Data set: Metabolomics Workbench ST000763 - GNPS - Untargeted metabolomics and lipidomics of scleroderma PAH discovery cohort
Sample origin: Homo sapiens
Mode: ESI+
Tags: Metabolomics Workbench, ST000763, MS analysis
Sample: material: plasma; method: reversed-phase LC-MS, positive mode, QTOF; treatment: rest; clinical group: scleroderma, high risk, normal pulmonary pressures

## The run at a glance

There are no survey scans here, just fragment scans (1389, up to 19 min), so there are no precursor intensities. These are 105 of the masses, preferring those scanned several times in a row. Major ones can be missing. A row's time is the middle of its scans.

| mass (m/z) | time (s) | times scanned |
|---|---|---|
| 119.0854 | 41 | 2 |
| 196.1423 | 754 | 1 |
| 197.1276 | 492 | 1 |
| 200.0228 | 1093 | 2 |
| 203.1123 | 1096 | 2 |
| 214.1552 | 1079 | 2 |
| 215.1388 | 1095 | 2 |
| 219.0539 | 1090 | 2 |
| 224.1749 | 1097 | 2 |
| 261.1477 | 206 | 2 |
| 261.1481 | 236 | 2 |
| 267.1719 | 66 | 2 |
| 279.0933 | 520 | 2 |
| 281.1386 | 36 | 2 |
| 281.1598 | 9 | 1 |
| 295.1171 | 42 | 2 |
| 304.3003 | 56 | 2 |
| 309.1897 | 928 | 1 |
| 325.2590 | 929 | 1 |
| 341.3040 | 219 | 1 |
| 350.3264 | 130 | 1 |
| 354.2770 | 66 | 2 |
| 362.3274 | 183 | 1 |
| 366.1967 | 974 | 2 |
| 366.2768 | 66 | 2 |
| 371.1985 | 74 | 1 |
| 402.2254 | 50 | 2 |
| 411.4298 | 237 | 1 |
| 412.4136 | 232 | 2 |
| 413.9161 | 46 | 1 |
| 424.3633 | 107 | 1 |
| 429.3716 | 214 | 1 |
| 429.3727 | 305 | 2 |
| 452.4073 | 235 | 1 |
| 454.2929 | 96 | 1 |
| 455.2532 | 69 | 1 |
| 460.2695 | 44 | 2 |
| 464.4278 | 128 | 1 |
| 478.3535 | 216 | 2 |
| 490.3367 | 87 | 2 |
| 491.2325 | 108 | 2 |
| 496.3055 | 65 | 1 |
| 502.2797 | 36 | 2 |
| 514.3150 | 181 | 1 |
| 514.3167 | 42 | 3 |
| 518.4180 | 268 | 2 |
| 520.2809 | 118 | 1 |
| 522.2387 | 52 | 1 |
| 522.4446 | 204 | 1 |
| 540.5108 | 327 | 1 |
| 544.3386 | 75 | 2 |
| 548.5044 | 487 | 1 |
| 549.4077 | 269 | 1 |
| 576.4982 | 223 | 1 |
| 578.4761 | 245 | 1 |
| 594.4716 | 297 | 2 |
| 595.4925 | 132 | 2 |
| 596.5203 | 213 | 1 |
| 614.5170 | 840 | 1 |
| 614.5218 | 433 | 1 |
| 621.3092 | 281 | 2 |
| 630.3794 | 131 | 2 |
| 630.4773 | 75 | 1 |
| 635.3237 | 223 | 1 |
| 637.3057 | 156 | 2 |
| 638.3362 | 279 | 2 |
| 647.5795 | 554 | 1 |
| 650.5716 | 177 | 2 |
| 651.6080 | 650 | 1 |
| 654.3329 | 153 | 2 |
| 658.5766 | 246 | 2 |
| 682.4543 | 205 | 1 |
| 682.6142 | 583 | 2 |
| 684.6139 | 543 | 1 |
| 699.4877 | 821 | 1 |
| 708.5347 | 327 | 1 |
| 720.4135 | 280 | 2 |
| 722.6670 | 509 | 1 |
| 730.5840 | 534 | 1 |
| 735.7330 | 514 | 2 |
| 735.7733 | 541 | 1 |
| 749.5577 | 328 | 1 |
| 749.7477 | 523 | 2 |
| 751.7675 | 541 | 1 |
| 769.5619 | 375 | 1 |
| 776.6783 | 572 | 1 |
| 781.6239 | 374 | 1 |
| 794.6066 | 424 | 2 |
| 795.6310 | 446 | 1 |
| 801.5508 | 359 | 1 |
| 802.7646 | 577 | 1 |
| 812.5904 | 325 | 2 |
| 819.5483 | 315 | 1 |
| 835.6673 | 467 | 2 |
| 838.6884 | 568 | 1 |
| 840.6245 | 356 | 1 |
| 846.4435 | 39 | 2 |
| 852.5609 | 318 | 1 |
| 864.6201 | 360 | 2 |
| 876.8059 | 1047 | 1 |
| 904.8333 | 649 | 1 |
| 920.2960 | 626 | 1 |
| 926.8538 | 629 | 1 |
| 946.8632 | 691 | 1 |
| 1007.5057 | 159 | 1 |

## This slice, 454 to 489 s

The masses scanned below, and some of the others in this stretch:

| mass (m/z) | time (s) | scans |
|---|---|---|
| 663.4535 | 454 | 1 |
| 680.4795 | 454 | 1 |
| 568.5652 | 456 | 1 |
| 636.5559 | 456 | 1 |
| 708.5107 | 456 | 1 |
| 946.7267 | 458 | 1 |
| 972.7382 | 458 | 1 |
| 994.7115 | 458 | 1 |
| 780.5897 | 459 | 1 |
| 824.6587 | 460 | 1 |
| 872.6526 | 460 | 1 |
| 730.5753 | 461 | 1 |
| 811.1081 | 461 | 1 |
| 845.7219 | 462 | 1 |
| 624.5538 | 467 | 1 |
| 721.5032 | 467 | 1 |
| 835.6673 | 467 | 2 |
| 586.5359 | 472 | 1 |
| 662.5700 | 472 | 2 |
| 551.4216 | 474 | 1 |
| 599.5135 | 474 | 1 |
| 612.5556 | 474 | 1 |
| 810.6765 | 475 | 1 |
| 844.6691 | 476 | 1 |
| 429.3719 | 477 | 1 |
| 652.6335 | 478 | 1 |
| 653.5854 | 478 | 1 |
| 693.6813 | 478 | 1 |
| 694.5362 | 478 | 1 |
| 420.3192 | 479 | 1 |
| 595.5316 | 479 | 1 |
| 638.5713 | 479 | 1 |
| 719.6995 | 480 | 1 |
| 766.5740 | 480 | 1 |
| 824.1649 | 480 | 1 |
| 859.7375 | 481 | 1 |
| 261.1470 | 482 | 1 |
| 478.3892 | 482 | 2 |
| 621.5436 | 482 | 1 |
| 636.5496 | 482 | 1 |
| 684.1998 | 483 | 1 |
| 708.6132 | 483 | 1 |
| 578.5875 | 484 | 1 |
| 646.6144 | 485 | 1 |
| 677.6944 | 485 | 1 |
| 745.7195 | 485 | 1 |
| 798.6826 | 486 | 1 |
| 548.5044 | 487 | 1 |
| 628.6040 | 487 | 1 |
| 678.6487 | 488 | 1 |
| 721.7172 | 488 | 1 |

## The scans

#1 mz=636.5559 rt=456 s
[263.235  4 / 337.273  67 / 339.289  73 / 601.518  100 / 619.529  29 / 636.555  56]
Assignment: [M+NH4]+ of DG 18:1_18:2, C39H70O5 (rule-based lipid annotation).
Annotated peaks:
  337.273 = C21H37O3+
  339.289 = C21H39O3+
  601.518 = C39H69O4+ (H2O + NH3 lost)
  619.529 = C39H71O5+ (NH3 lost)
  636.555 = C39H74NO5+ (precursor)

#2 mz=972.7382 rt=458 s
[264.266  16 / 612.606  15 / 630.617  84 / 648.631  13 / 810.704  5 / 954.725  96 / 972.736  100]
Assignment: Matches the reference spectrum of Hex2Cer 42:2;O2: C54H101NO13, ion [M+H]+.
Annotated peaks:
  630.617 = C42H80NO2+
  954.725 = C54H100NO12+ (H2O lost)
  972.736 = C54H102NO13+ (precursor)

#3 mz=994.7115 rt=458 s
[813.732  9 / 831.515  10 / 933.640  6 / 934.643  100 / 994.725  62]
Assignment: Composition C54H101NNaO13+; not identified further. Another ion of the same compound would help confirm this.

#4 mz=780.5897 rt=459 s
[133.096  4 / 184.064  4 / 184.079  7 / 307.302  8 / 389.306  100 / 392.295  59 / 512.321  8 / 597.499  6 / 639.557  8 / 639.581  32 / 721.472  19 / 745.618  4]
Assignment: Composition C45H83NO7P+; not identified further.
Annotated peaks:
  307.302 = C21H39O+
  389.306 = C25H41O3+
  597.499 = C36H70O4P+ (C9H13NO3 lost)

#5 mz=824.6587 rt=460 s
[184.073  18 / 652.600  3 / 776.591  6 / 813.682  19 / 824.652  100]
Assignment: Best ion formula, uncertain: C48H91NO7P+.

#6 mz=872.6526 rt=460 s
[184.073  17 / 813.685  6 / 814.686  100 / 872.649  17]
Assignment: Best ion formula, uncertain: C50H92NNaO7P+. Some main peaks are unassigned, so the spectrum may be mixed.

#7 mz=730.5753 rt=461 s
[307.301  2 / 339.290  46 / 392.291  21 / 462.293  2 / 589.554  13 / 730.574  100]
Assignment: Tentatively the lipid PE O-36:2 (C41H80NO7P, [M+H]+).
Annotated peaks:
  307.301 = C21H39O+
  339.290 = C21H39O3+
  392.291 = C20H43NO4P+
  589.554 = C39H73O3+ (C2H8NO4P lost)
  730.574 = C41H81NO7P+ (precursor)

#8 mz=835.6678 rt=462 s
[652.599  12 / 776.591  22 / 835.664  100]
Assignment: Lipid SM 42:2;O2 (C47H93N2O6P, [M+Na]+); chains and positions are not fixed.
Annotated peaks:
  776.591 = C44H84NNaO6P+ (C3H9N lost)
  835.664 = C47H93N2NaO6P+ (precursor)

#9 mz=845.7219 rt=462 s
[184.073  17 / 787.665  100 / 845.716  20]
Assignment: Best ion formula, uncertain: C48H97N2O9+. Another ion of the same compound would help confirm this.
Annotated peaks:
  787.665 = C46H91O9+ (C2H6N2 lost)
  845.716 = C48H97N2O9+ (precursor)

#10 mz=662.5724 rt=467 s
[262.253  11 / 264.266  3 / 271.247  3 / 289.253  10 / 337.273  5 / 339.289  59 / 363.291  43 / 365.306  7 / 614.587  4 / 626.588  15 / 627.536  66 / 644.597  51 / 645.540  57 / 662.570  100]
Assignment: [M+NH4]+ of DG 18:1_20:3, C41H72O5 (rule-based lipid annotation). Double-bond positions are not determined.
Annotated peaks:
  262.253 = C18H32N+
  289.253 = C20H33O+
  337.273 = C21H37O3+
  339.289 = C21H39O3+
  363.291 = C23H39O3+
  365.306 = C23H41O3+
  627.536 = C41H71O4+ (H2O + NH3 lost)
  662.570 = C41H76NO5+ (precursor)

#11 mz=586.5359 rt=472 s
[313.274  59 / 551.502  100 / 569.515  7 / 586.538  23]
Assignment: C35H72NO5+; most likely C35H68O5 as [M+NH4]+. No structure assigned.
Annotated peaks:
  313.274 = C19H37O3+
  551.502 = C35H67O4+ (H2O + NH3 lost)
  569.515 = C35H69O5+ (NH3 lost)
  586.538 = C35H72NO5+ (precursor)

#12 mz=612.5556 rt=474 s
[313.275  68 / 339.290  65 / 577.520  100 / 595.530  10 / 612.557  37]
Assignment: DG 16:0_18:1, C37H70O5, [M+NH4]+; diacylglycerol by its class-specific fragments. Chain lengths come from the fragments; sn-positions and double-bond positions are open.
Annotated peaks:
  313.275 = C19H37O3+
  339.290 = C21H39O3+
  577.520 = C37H69O4+ (H2O + NH3 lost)
  595.530 = C37H71O5+ (NH3 lost)
  612.557 = C37H74NO5+ (precursor)

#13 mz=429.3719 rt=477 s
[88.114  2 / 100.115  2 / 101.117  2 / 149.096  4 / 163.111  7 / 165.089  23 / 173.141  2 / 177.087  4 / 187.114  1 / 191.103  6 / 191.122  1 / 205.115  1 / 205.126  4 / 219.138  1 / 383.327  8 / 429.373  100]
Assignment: Composition C29H49O2+; not identified further. A better scan would help confirm this.

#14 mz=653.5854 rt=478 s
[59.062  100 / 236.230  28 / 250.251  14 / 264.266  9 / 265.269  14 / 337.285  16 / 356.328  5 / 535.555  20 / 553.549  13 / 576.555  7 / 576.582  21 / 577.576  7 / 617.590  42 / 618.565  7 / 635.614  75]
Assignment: Best ion formula, uncertain: C39H77N2O5+. A better scan would help confirm this.

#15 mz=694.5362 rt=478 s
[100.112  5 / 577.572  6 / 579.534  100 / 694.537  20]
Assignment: Best ion formula, uncertain: C37H77NO8P+. A better scan would help confirm this.

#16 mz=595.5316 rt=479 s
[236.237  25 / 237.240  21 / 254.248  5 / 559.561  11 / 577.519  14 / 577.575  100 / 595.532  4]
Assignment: Best ion formula, uncertain: C37H71O5+. Some main peaks are unassigned, so the spectrum may be mixed.

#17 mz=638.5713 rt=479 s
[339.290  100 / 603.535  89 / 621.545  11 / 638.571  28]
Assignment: Level 3: DG 18:1_18:1 | C39H72O5 | [M+NH4]+.
Annotated peaks:
  339.290 = C21H39O3+
  603.535 = C39H71O4+ (H2O + NH3 lost)
  621.545 = C39H73O5+ (NH3 lost)
  638.571 = C39H76NO5+ (precursor)

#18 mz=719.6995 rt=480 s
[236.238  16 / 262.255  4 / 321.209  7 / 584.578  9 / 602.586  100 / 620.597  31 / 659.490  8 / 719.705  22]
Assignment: Candidate ion formulas, none certain: C46H91N2O3+, score 0.10. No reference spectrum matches.

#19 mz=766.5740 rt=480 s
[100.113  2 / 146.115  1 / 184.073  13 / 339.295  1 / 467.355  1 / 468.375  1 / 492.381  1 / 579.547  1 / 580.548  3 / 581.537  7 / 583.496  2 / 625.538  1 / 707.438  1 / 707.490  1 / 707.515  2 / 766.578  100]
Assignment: Lipid: PC O-36:5 (C44H80NO7P, [M+H]+).
Annotated peaks:
  100.113 = C6H14N+
  184.073 = C5H15NO4P+
  467.355 = C27H50NO3P+•
  492.381 = C26H55NO5P+
  579.547 = C41H71O+ (C3H10NO6P lost)
  580.548 = C40H70NO+ (C4H11O6P lost)
  766.578 = C44H81NO7P+ (precursor)

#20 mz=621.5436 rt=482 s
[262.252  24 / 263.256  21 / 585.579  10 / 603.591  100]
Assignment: Elutes with scan 17, and the two masses fit one molecule, C39H72O5, as [M+NH4]+ there and [M+H]+ here. That would make the ion C39H73O5+.

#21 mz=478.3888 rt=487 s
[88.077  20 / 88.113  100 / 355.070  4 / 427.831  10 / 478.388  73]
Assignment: Best ion formula, uncertain: C29H52NO4+. Likely class: Steroids and steroid derivatives. A better scan would help confirm this.
Annotated peaks:
  88.077 = C4H10NO+
  88.113 = C5H14N+
  478.388 = C29H52NO4+ (precursor)

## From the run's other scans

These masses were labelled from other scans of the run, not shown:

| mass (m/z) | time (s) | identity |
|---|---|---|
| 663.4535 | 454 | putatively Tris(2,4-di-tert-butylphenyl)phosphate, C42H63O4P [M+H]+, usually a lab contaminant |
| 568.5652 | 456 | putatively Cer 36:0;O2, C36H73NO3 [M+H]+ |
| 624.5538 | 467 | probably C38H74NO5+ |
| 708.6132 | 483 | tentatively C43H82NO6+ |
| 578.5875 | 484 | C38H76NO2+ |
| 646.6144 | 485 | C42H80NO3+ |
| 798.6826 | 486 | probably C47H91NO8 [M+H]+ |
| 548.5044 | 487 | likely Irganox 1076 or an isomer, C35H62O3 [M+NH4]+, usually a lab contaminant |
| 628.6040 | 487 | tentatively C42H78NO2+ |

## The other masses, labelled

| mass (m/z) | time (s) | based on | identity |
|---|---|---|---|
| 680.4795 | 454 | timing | probably [M+NH4]+ of the molecule that gives 663.4535 (putatively Tris(2,4-di-tert-butylphenyl)phosphate), usually a lab contaminant |
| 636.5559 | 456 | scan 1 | DG 18:1_18:2, C39H70O5 [M+NH4]+ |
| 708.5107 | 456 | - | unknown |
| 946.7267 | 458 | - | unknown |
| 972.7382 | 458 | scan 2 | putatively Hex2Cer 42:2;O2, C54H101NO13 [M+H]+ |
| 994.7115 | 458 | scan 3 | probably C54H101NNaO13+ |
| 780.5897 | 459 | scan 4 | C45H83NO7P+ |
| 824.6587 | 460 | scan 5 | tentatively C48H91NO7P+ |
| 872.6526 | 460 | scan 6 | tentatively C50H92NNaO7P+ (the spectrum may be mixed) |
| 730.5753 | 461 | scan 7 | tentatively PE O-36:2, C41H80NO7P [M+H]+ |
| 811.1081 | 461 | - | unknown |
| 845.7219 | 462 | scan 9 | tentatively C48H97N2O9+ |
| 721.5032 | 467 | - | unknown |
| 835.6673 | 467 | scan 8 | SM 42:2;O2, C47H93N2O6P [M+Na]+ |
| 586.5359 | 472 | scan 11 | probably C35H68O5 [M+NH4]+ |
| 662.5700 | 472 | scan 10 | DG 18:1_20:3, C41H72O5 [M+NH4]+ |
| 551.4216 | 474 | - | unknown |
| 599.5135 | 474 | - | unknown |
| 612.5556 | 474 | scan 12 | DG 16:0_18:1, C37H70O5 [M+NH4]+ |
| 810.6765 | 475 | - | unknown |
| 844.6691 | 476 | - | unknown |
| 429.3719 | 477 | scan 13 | probably C29H49O2+ |
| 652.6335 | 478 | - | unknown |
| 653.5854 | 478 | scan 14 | tentatively C39H77N2O5+ |
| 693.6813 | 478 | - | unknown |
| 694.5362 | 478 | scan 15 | tentatively C37H77NO8P+ |
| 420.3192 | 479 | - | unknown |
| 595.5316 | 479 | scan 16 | tentatively C37H71O5+ (the spectrum may be mixed) |
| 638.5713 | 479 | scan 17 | DG 18:1_18:1, C39H72O5 [M+NH4]+ |
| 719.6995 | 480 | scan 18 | unknown |
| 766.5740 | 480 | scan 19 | PC O-36:5, C44H80NO7P [M+H]+ |
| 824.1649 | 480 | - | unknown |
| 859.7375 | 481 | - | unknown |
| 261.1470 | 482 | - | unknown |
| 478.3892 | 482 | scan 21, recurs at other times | tentatively C29H52NO4+ (perhaps background, or a peak's tail) |
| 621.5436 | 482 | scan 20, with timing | probably [M+H]+ of the molecule that gives 638.5713 (DG 18:1_18:1) |
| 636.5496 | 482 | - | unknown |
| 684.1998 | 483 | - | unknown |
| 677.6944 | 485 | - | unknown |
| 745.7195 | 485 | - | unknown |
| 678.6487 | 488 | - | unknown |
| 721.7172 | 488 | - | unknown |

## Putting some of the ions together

- At 454 s, 2 masses probably come from one molecule, putatively Tris(2,4-di-tert-butylphenyl)phosphate (C42H63O4P), usually a lab contaminant: 663.4535 [M+H]+ and 680.4795 [M+NH4]+.
- At 479 s, 2 masses probably come from one molecule, DG 18:1_18:1 (C39H72O5): 638.5713 [M+NH4]+ and 621.5436 [M+H]+.